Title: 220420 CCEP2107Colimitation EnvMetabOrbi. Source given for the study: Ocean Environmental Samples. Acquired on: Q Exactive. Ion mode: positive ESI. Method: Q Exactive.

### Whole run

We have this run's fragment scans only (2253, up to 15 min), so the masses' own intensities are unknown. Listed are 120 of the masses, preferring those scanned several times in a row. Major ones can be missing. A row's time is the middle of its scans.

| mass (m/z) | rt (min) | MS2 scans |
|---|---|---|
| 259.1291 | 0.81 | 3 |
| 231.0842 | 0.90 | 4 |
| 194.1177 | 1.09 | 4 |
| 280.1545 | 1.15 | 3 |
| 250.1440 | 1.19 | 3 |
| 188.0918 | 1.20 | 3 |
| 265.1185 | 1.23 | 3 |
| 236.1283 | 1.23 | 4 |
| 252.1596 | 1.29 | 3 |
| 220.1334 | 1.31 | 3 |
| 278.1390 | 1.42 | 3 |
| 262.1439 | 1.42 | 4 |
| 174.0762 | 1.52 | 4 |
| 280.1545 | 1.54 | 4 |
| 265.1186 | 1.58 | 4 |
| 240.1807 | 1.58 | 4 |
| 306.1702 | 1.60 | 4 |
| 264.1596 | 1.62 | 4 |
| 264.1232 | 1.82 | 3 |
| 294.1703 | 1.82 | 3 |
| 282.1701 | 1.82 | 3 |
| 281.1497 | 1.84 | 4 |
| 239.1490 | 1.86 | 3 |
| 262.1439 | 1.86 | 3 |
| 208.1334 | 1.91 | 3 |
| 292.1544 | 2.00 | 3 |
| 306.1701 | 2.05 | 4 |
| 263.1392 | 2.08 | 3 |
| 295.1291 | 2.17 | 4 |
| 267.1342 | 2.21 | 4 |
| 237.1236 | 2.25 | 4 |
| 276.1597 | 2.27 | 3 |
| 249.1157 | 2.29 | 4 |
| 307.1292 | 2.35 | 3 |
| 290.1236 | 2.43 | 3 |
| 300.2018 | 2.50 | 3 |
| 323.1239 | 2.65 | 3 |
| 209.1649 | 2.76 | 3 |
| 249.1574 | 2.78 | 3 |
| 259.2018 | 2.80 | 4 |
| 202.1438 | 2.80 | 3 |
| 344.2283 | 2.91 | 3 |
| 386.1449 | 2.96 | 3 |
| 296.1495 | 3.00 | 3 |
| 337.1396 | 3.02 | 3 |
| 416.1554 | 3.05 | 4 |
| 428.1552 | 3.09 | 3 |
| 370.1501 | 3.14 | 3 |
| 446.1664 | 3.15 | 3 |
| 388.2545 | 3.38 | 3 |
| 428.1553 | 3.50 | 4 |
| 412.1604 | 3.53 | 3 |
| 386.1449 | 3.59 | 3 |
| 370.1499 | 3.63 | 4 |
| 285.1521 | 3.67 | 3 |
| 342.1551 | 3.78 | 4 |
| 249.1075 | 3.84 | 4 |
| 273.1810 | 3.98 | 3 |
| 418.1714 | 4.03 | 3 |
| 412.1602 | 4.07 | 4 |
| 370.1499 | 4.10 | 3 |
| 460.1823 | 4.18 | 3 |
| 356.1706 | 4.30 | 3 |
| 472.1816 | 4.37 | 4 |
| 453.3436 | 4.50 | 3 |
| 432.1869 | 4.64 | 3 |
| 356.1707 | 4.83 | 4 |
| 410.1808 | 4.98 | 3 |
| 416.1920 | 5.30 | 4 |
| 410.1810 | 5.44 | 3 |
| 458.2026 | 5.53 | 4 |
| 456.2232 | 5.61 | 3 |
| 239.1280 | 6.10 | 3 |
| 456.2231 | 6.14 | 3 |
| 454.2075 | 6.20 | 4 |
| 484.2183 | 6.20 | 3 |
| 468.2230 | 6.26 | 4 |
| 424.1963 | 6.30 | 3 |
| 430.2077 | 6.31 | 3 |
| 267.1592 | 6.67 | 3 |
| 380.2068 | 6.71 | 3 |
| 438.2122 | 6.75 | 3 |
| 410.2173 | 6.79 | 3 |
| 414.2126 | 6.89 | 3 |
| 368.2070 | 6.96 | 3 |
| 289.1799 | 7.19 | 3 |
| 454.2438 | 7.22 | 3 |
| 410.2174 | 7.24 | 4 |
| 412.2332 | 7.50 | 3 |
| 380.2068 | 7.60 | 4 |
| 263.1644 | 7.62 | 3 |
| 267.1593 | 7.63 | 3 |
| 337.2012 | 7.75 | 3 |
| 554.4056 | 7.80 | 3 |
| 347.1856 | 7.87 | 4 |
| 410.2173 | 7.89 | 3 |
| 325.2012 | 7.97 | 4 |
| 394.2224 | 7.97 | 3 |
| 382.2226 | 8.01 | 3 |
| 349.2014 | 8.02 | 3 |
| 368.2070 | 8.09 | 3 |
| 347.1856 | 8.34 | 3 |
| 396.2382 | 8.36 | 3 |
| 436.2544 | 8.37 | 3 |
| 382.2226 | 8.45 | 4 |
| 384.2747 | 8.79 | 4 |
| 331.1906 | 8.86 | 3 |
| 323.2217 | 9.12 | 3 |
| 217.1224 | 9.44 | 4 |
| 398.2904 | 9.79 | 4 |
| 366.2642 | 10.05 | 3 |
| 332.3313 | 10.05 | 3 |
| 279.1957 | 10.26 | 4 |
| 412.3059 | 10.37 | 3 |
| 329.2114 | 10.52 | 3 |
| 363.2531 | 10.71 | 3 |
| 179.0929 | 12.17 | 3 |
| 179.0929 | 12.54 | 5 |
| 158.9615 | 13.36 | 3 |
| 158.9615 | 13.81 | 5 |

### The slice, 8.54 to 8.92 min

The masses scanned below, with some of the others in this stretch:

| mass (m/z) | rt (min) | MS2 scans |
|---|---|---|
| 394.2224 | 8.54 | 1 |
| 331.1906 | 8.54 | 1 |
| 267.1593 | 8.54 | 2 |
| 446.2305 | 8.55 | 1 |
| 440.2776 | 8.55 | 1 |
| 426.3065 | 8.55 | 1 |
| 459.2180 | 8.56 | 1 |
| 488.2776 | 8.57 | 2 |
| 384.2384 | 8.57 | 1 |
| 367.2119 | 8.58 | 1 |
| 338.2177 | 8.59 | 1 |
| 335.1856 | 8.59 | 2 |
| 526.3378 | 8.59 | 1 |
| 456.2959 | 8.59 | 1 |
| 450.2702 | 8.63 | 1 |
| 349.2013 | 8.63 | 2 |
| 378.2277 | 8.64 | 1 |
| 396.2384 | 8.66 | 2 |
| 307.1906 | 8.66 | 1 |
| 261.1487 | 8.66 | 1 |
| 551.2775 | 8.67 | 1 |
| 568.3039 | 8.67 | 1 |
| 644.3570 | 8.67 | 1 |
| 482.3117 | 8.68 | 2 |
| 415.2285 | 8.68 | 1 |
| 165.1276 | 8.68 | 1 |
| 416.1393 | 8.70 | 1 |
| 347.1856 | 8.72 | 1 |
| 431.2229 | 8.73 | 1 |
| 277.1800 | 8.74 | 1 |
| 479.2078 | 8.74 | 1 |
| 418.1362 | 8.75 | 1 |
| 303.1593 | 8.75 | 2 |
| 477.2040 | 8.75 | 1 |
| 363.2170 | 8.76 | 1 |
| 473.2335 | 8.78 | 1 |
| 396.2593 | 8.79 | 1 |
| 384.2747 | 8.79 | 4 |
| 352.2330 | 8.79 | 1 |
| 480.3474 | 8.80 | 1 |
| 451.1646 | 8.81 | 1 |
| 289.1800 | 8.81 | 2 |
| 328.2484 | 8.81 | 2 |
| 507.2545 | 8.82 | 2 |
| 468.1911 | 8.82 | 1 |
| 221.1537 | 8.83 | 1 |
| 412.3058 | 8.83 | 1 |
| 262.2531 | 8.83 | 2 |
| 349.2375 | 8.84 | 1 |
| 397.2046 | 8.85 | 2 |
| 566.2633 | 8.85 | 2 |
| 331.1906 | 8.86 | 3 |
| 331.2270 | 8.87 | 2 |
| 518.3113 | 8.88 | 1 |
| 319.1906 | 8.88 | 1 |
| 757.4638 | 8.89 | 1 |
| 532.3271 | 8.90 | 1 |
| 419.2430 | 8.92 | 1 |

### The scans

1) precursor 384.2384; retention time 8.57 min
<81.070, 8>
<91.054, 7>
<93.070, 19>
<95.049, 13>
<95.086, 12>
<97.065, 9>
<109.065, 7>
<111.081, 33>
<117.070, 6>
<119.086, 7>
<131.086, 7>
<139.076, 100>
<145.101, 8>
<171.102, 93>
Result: Likely formula C20H30O6 ([M+NH4]+, ion C20H34NO6+).
Assigned peaks: 171.102 C9H15O3+ | 139.076 C8H11O2+ | 131.086 C10H11+ | 119.086 C9H11+ | 117.070 C9H9+ | 111.081 C7H11O+ | 109.065 C7H9O+ | 97.065 C6H9O+ | 95.086 C7H11+ | 95.049 C6H7O+ | 93.070 C7H9+ | 91.054 C7H7+ | 81.070 C6H9+

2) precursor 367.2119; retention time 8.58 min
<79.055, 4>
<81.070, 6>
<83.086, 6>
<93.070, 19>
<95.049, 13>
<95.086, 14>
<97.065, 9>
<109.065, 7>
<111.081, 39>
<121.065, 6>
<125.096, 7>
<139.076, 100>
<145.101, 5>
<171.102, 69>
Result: Elutes with scan 1, and together they fit one molecule, C20H30O6, as [M+NH4]+ there and [M+H]+ here. The ion is then C20H31O6+.
Assigned peaks: 171.102 C9H15O3+ | 139.076 C8H11O2+ | 125.096 C8H13O+ | 121.065 C8H9O+ | 111.081 C7H11O+ | 109.065 C7H9O+ | 97.065 C6H9O+ | 95.086 C7H11+ | 95.049 C6H7O+ | 93.070 C7H9+ | 83.086 C6H11+ | 81.070 C6H9+

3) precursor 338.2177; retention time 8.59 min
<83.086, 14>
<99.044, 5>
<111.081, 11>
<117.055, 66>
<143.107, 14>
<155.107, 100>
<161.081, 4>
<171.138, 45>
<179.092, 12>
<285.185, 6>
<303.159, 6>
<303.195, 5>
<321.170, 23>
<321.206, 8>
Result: Likely formula C15H28O7 ([M+NH4]+, ion C15H32NO7+).
Assigned peaks: 179.092 C7H15O5+ | 171.138 C10H19O2+ | 161.081 C7H13O4+ | 155.107 C9H15O2+ | 143.107 C8H15O2+ | 117.055 C5H9O3+ | 111.081 C7H11O+ | 99.044 C5H7O2+ | 83.086 C6H11+

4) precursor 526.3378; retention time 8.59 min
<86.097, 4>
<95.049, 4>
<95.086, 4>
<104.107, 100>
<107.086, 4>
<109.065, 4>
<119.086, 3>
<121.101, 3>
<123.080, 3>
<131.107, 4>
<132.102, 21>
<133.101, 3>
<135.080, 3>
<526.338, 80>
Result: Composition C28H48NO8+; not identified further.
Assigned peaks: 526.338 C28H48NO8+ precursor | 132.102 C6H14NO2+ | 107.086 C8H11+ | 104.107 C5H14NO+ | 95.086 C7H11+ | 86.097 C5H12N+

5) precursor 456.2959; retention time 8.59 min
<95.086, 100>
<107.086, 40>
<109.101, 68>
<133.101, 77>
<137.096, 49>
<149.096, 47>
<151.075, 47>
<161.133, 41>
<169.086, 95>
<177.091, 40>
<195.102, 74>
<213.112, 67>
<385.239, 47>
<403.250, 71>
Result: Likely formula C24H38O7 ([M+NH4]+, ion C24H42NO7+).
Assigned peaks: 385.239 C24H33O4+ | 213.112 C11H17O4+ | 195.102 C11H15O3+ | 177.091 C11H13O2+ | 169.086 C9H13O3+ | 161.133 C12H17+ | 151.075 C9H11O2+ | 149.096 C10H13O+ | 137.096 C9H13O+ | 109.101 C8H13+ | 107.086 C8H11+ | 95.086 C7H11+

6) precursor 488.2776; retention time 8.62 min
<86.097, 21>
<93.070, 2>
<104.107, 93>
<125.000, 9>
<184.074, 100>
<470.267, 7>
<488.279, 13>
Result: [M+H]+ of LPC 16:4, C24H42NO7P (rule-based lipid annotation).
Assigned peaks: 488.279 C24H43NO7P+ precursor | 470.267 C24H41NO6P+ (H2O lost) | 184.074 C5H15NO4P+ | 125.000 C2H6O4P+ | 104.107 C5H14NO+ | 86.097 C5H12N+

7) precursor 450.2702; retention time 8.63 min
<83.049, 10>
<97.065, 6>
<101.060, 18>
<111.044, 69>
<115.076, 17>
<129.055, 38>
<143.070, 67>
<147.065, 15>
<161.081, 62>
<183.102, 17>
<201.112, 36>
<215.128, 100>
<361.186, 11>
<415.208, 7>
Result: Likely formula C21H36O9 ([M+NH4]+, ion C21H40NO9+).
Assigned peaks: 361.186 C17H29O8+ (C4H11NO lost) | 215.128 C11H19O4+ | 201.112 C10H17O4+ | 183.102 C10H15O3+ | 161.081 C7H13O4+ | 147.065 C6H11O4+ | 143.070 C7H11O3+ | 129.055 C6H9O3+ | 115.076 C6H11O2+ | 111.044 C6H7O2+ | 101.060 C5H9O2+ | 97.065 C6H9O+ | 83.049 C5H7O+

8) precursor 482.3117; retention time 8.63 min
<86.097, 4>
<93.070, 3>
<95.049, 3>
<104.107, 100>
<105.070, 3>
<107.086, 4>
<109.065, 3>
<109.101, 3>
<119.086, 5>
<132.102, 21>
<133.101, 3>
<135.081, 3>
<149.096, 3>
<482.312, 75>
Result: Tentative composition C26H44NO7+.
Assigned peaks: 482.312 C26H44NO7+ precursor | 132.102 C6H14NO2+ | 119.086 C9H11+ | 104.107 C5H14NO+

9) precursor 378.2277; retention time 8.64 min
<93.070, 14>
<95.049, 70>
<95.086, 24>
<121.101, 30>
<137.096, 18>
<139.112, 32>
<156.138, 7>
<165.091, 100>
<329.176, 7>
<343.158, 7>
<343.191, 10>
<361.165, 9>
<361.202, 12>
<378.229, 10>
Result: Composition C21H32NO5+; not identified further.
Assigned peaks: 378.229 C21H32NO5+ precursor | 361.202 C21H29O5+ (NH3 lost) | 343.191 C21H27O4+ (H2O + NH3 lost) | 329.176 C20H25O4+ | 165.091 C10H13O2+ | 156.138 C9H18NO+ | 139.112 C9H15O+ | 137.096 C9H13O+ | 121.101 C9H13+ | 95.086 C7H11+ | 95.049 C6H7O+ | 93.070 C7H9+

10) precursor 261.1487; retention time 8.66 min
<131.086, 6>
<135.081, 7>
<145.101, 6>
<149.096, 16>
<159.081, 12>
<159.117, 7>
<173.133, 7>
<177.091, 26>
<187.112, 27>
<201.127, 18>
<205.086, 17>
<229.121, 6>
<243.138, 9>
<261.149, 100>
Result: Composition C16H21O3+; not identified further.
Assigned peaks: 261.149 C16H21O3+ precursor | 243.138 C16H19O2+ (H2O lost) | 205.086 C12H13O3+ (C4H8 lost) | 201.127 C14H17O+ (C2H4O2 lost) | 187.112 C13H15O+ (C3H6O2 lost) | 177.091 C11H13O2+ (C5H8O lost) | 173.133 C13H17+ (C3H4O3 lost) | 159.117 C12H15+ | 159.081 C11H11O+ | 149.096 C10H13O+ | 135.081 C9H11O+ | 131.086 C10H11+

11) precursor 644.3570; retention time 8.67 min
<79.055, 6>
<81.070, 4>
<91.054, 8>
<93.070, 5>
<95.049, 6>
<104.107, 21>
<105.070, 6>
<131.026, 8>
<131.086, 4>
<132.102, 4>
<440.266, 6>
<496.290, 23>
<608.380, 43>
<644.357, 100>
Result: Mass differences fit HCl to 608.380. Fragments with one fitting formula: 132.102 C6H14NO2+, 131.086 C10H11+, 105.070 C8H9+, 104.107 C5H14NO+, 95.049 C6H7O+, 93.070 C7H9+, 91.054 C7H7+, 81.070 C6H9+, 79.055 C6H7+. Often a marker: 104.107 (choline), 91.054 (benzyl or tropylium); isomers are possible.

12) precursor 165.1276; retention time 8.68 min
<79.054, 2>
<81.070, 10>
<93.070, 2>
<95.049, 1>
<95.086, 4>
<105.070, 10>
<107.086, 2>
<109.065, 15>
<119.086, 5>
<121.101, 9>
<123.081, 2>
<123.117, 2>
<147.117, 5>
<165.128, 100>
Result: Composition C11H17O+; not identified further.
Assigned peaks: 165.128 C11H17O+ precursor | 147.117 C11H15+ (H2O lost) | 123.117 C9H15+ (C2H2O lost) | 123.081 C8H11O+ (C3H6 lost) | 121.101 C9H13+ (C2H4O lost) | 119.086 C9H11+ (C2H6O lost) | 109.065 C7H9O+ (C4H8 lost) | 107.086 C8H11+ (C3H6O lost) | 105.070 C8H9+ (C3H8O lost) | 95.086 C7H11+ (C4H6O lost) | 95.049 C6H7O+ (C5H10 lost) | 93.070 C7H9+ (C4H8O lost) | 81.070 C6H9+ (C5H8O lost) | 79.054 C6H7+ (C5H10O lost)

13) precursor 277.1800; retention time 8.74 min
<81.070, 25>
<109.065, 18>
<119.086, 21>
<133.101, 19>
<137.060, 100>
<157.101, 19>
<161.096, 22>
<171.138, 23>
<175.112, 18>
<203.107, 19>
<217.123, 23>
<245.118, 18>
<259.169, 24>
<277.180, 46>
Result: Composition C17H25O3+; not identified further.
Assigned peaks: 277.180 C17H25O3+ precursor | 259.169 C17H23O2+ (H2O lost) | 217.123 C14H17O2+ (C3H8O lost) | 203.107 C13H15O2+ (C4H10O lost) | 175.112 C12H15O+ | 171.138 C10H19O2+ | 161.096 C11H13O+ | 157.101 C12H13+ | 137.060 C8H9O2+ | 119.086 C9H11+ | 109.065 C7H9O+ | 81.070 C6H9+

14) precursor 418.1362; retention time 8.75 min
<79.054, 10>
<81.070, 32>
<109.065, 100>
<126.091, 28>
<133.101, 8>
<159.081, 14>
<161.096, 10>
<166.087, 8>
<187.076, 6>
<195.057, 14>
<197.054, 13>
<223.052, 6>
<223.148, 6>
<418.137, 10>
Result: Fragments with one fitting formula: 166.087 C9H12NO2+, 126.091 C7H12NO+, 109.065 C7H9O+, 81.070 C6H9+, 79.054 C6H7+.

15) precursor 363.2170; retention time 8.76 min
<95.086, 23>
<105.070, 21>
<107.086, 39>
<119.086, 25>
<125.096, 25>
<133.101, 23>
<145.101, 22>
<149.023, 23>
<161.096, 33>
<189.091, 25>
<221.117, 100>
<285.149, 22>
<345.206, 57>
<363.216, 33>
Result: Likely formula C21H30O5 ([M+H]+, ion C21H31O5+).
Assigned peaks: 363.216 C21H31O5+ precursor | 345.206 C21H29O4+ (H2O lost) | 285.149 C18H21O3+ | 221.117 C13H17O3+ | 189.091 C12H13O2+ | 161.096 C11H13O+ | 149.023 C8H5O3+ | 125.096 C8H13O+ | 119.086 C9H11+ | 107.086 C8H11+ | 105.070 C8H9+ | 95.086 C7H11+

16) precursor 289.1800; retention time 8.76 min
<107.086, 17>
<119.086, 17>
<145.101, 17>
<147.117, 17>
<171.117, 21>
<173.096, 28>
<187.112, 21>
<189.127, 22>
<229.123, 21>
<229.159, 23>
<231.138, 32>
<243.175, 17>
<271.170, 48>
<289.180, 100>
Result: Composition C18H25O3+; not identified further.
Assigned peaks: 289.180 C18H25O3+ precursor | 271.170 C18H23O2+ (H2O lost) | 243.175 C17H23O+ (CH2O2 lost) | 231.138 C15H19O2+ (C3H6O lost) | 229.159 C16H21O+ (C2H4O2 lost) | 229.123 C15H17O2+ (C3H8O lost) | 189.127 C13H17O+ | 187.112 C13H15O+ | 173.096 C12H13O+ | 171.117 C13H15+ | 147.117 C11H15+ | 119.086 C9H11+ | 107.086 C8H11+

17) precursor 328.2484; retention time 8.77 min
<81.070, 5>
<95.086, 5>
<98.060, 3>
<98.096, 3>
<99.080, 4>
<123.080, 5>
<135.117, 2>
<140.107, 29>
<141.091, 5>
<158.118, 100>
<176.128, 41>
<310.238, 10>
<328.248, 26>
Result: [M+H]+ of C18H33NO4; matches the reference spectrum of CC(C)CC1NC(=O)CCCCCCCC(C)OC(=O)CC1O.
Assigned peaks: 328.248 C18H34NO4+ precursor | 310.238 C18H32NO3+ (H2O lost) | 176.128 C8H18NO3+ | 158.118 C8H16NO2+ | 140.107 C8H14NO+ | 135.117 C10H15+ | 123.080 C8H11O+

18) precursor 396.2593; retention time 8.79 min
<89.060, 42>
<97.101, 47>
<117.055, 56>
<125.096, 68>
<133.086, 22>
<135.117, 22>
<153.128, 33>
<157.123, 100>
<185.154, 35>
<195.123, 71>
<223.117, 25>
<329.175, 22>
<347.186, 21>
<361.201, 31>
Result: Likely formula C18H34O8 ([M+NH4]+, ion C18H38NO8+).
Assigned peaks: 223.117 C9H19O6+ | 195.123 C8H19O5+ | 185.154 C11H21O2+ | 157.123 C9H17O2+ | 153.128 C10H17O+ | 135.117 C10H15+ | 125.096 C8H13O+ | 117.055 C5H9O3+ | 97.101 C7H13+ | 89.060 C4H9O2+

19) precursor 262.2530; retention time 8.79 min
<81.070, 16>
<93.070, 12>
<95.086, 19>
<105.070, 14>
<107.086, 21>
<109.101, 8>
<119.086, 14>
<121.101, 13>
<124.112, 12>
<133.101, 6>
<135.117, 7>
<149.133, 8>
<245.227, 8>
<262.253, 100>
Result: Composition C18H32N+; not identified further.
Assigned peaks: 262.253 C18H32N+ precursor | 245.227 C18H29+ (NH3 lost) | 149.133 C11H17+ | 135.117 C10H15+ | 124.112 C8H14N+ | 121.101 C9H13+ | 119.086 C9H11+ | 109.101 C8H13+ | 107.086 C8H11+ | 105.070 C8H9+ | 95.086 C7H11+ | 93.070 C7H9+ | 81.070 C6H9+

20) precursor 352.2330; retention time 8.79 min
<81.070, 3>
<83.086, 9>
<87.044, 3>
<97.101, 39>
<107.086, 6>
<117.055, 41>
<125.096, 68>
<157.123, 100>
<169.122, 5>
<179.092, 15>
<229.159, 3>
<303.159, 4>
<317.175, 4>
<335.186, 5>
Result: Likely formula C16H30O7 ([M+NH4]+, ion C16H34NO7+).
Assigned peaks: 179.092 C7H15O5+ | 169.122 C10H17O2+ | 157.123 C9H17O2+ | 125.096 C8H13O+ | 117.055 C5H9O3+ | 107.086 C8H11+ | 97.101 C7H13+ | 83.086 C6H11+

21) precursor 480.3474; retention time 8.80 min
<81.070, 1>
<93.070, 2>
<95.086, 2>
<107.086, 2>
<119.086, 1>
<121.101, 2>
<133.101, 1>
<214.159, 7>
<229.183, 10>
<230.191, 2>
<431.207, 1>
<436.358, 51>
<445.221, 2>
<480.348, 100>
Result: Tentative composition C31H46NO3+.
Candidates for C31H45NO3 [M+H]+, with the chance of each: CC1(C)CCC2(C(=O)O)CCC3(C)C(=CCC4C5(C)Cc6cnoc6C(C)(C)C5CCC43C)C2C1 0.27 | CC1CCC2(C(=O)O)CCC3(C)C(=CCC4C5(C)Cc6cnoc6C(C)(C)C5CCC43C)C2C1C 0.14 | none of these 0.59
Assigned peaks: 480.348 C31H46NO3+ precursor | 436.358 C30H46NO+ (CO2 lost) | 229.183 C16H23N+• | 214.159 C15H20N+ | 107.086 C8H11+

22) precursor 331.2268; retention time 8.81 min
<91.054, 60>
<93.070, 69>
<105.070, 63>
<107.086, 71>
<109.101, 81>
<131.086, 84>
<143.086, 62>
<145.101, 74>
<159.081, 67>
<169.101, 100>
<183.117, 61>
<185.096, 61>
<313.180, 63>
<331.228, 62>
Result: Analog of dydrogesterone (CC(=O)C1CCC2C3C=CC4=CC(=O)CCC4(C)C3CCC12C); mass difference +18.0106, +H2O. 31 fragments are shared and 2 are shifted. That gives C21H31O3+. The formula is firmer than the structure.
Assigned peaks: 331.228 C21H31O3+ precursor | 185.096 C13H13O+ | 183.117 C14H15+ | 169.101 C13H13+ | 159.081 C11H11O+ | 143.086 C11H11+ | 131.086 C10H11+ | 109.101 C8H13+ | 107.086 C8H11+ | 105.070 C8H9+ | 93.070 C7H9+ | 91.054 C7H7+

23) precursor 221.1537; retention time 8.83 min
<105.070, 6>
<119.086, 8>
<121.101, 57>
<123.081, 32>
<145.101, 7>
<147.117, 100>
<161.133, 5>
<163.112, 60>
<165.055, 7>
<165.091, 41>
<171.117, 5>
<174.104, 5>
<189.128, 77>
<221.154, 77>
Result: Composition C14H21O2+; not identified further.
Assigned peaks: 221.154 C14H21O2+ precursor | 189.128 C13H17O+ (CH4O lost) | 171.117 C13H15+ | 165.091 C10H13O2+ (C4H8 lost) | 163.112 C11H15O+ (C3H6O lost) | 161.133 C12H17+ (C2H4O2 lost) | 147.117 C11H15+ (C3H6O2 lost) | 123.081 C8H11O+ (C6H10O lost) | 121.101 C9H13+ | 119.086 C9H11+ | 105.070 C8H9+

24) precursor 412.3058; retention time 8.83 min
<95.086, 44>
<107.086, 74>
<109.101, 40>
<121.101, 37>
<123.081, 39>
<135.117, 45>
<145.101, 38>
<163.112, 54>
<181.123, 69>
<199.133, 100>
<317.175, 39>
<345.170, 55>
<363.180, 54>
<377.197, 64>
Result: Composition C23H42NO5+; not identified further.
Assigned peaks: 199.133 C11H19O3+ | 181.123 C11H17O2+ | 163.112 C11H15O+ | 135.117 C10H15+ | 123.081 C8H11O+ | 121.101 C9H13+ | 109.101 C8H13+ | 107.086 C8H11+ | 95.086 C7H11+

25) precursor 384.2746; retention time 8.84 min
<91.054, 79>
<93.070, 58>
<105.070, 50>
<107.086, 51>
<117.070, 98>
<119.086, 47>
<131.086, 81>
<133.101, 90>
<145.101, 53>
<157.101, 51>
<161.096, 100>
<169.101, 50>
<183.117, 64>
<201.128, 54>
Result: Composition C21H38NO5+; not identified further.
Assigned peaks: 201.128 C14H17O+ | 183.117 C14H15+ | 169.101 C13H13+ | 161.096 C11H13O+ | 157.101 C12H13+ | 131.086 C10H11+ | 119.086 C9H11+ | 117.070 C9H9+ | 107.086 C8H11+ | 105.070 C8H9+ | 93.070 C7H9+ | 91.054 C7H7+

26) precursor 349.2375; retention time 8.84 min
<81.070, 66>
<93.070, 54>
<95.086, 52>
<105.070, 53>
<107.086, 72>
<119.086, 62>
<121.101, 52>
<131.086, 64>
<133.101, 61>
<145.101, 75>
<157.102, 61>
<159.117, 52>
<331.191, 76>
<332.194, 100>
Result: Likely formula C21H32O4 ([M+H]+, ion C21H33O4+).
Assigned peaks: 159.117 C12H15+ | 157.102 C12H13+ | 131.086 C10H11+ | 121.101 C9H13+ | 119.086 C9H11+ | 107.086 C8H11+ | 105.070 C8H9+ | 95.086 C7H11+ | 93.070 C7H9+ | 81.070 C6H9+

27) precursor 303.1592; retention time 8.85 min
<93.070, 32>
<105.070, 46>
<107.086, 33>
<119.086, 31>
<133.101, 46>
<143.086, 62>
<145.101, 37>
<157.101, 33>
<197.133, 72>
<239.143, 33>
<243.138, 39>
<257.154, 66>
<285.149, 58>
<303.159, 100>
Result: Composition C18H23O4+; not identified further.
Assigned peaks: 303.159 C18H23O4+ precursor | 285.149 C18H21O3+ (H2O lost) | 257.154 C17H21O2+ (CH2O2 lost) | 243.138 C16H19O2+ (C2H4O2 lost) | 239.143 C17H19O+ (CH2O2 + H2O lost) | 197.133 C15H17+ | 157.101 C12H13+ | 143.086 C11H11+ | 119.086 C9H11+ | 107.086 C8H11+ | 105.070 C8H9+ | 93.070 C7H9+

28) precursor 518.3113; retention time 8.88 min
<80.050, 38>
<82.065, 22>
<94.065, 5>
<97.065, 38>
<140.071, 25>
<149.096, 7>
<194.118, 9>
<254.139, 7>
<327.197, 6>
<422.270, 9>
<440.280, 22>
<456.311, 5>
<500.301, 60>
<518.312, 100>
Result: Composition C29H44NO7+; not identified further.
Assigned peaks: 518.312 C29H44NO7+ precursor | 500.301 C29H42NO6+ (H2O lost) | 456.311 C28H42NO4+ (CH2O3 lost) | 440.280 C27H38NO4+ (C2H6O3 lost) | 422.270 C27H36NO3+ | 327.197 C21H27O3+ | 254.139 C13H20NO4+ | 194.118 C11H16NO2+ | 149.096 C10H13O+ | 140.071 C7H10NO2+ | 97.065 C6H9O+ | 94.065 C6H8N+ | 82.065 C5H8N+ | 80.050 C5H6N+

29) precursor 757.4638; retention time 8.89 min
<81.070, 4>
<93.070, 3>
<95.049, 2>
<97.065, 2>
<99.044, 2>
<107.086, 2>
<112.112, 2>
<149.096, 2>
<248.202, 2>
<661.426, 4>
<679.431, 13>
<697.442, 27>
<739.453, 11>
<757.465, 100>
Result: Likely formula C42H64N2O10 ([M+H]+, ion C42H65N2O10+).
Candidates for C42H64N2O10 [M+H]+, with the chance of each: CNCCNCC1(O)C2OC(=O)C=C2C2C(CC3(O)C2(C)CCC2C3(O)CC3CC(C(C)C4CCCC4)CCC4C(O)CCC2(C=O)C34OC(C)=O)C1O (in silico) 0.05 | CNCCNCC1(O)C2OC(=O)C=C2C2C(CC3(OC(C)=O)C2(C)CCC2C3(O)CC3CC(C(C)C4CCCC4)CCC4C(O)CCC2(C=O)C34O)C1O (in silico) 0.03 | CNCCNCC1(O)C2OC(=O)C=C2C2C(CC3(O)C2(C)CCC2C3(O)CC3CC(C(C)C4CCCC4)CCC4C(OC(C)=O)CCC2(C=O)C34O)C1O (in silico) 0.03 | none of these 0.89
Assigned peaks: 757.465 C42H65N2O10+ precursor | 739.453 C42H63N2O9+ (H2O lost) | 697.442 C40H61N2O8+ (C2H4O2 lost) | 679.431 C40H59N2O7+ (C2H6O3 lost) | 248.202 C16H26NO+ | 149.096 C10H13O+ | 112.112 C7H14N+ | 107.086 C8H11+ | 99.044 C5H7O2+ | 97.065 C6H9O+ | 95.049 C6H7O+ | 93.070 C7H9+ | 81.070 C6H9+

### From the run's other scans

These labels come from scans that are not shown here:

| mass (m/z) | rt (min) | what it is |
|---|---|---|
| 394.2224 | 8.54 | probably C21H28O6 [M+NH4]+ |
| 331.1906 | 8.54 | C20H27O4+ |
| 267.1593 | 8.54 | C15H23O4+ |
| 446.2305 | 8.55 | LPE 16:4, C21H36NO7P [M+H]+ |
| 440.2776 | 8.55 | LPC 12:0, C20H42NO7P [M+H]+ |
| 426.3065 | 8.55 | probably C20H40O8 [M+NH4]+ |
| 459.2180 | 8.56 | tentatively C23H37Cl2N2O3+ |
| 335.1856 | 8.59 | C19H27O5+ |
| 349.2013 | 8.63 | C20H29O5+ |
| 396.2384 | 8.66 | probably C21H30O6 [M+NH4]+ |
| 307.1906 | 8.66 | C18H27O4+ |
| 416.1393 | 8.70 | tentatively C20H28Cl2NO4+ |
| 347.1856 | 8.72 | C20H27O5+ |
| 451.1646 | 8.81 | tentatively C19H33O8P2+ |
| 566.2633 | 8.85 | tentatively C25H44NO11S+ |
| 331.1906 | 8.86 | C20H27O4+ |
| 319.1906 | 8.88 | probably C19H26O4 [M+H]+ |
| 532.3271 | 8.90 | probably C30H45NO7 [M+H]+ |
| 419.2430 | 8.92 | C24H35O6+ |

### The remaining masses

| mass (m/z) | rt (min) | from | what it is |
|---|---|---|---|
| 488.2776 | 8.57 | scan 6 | LPC 16:4, C24H42NO7P [M+H]+ |
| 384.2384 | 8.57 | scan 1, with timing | probably [M+NH4]+ of the molecule that gives 367.2119 (C20H30O6) |
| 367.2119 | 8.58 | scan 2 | probably C20H30O6 [M+H]+ |
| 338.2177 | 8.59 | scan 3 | probably C15H28O7 [M+NH4]+ |
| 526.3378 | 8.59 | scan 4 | C28H48NO8+ |
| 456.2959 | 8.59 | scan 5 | probably C24H38O7 [M+NH4]+ |
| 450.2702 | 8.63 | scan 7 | probably C21H36O9 [M+NH4]+ |
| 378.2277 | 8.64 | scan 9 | C21H32NO5+ |
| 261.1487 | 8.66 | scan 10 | C16H21O3+ |
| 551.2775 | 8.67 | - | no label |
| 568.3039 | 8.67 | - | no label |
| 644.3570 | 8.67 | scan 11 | no label |
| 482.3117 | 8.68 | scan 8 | tentatively C26H44NO7+ |
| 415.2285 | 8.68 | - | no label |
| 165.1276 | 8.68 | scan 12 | C11H17O+ |
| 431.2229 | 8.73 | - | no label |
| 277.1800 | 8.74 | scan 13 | C17H25O3+ |
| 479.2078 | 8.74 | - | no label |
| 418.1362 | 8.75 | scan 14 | no label |
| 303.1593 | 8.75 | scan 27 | C18H23O4+ |
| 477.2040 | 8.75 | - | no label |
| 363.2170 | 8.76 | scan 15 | probably C21H30O5 [M+H]+ |
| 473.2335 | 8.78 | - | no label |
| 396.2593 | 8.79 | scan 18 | probably C18H34O8 [M+NH4]+ |
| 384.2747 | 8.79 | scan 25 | C21H38NO5+ |
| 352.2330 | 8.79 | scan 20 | probably C16H30O7 [M+NH4]+ |
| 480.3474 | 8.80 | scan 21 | tentatively C31H46NO3+ |
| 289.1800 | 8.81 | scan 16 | C18H25O3+ |
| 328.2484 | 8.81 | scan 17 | putatively CC(C)CC1NC(=O)CCCCCCCC(C)OC(=O)CC1O, C18H33NO4 [M+H]+ |
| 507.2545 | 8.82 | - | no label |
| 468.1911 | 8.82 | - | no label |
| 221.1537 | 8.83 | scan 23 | C14H21O2+ |
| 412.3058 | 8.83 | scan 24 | C23H42NO5+ |
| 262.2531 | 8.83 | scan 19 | C18H32N+ |
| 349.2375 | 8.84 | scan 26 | probably C21H32O4 [M+H]+ |
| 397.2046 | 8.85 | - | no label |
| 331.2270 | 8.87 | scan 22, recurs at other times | C21H31O3+ (perhaps background, or a peak's tail) |
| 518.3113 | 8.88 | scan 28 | C29H44NO7+ |
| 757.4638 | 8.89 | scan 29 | probably C42H64N2O10 [M+H]+ |

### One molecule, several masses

- At 8.58 min, 2 masses probably come from one molecule, C20H30O6: 367.2119 [M+H]+ and 384.2384 [M+NH4]+.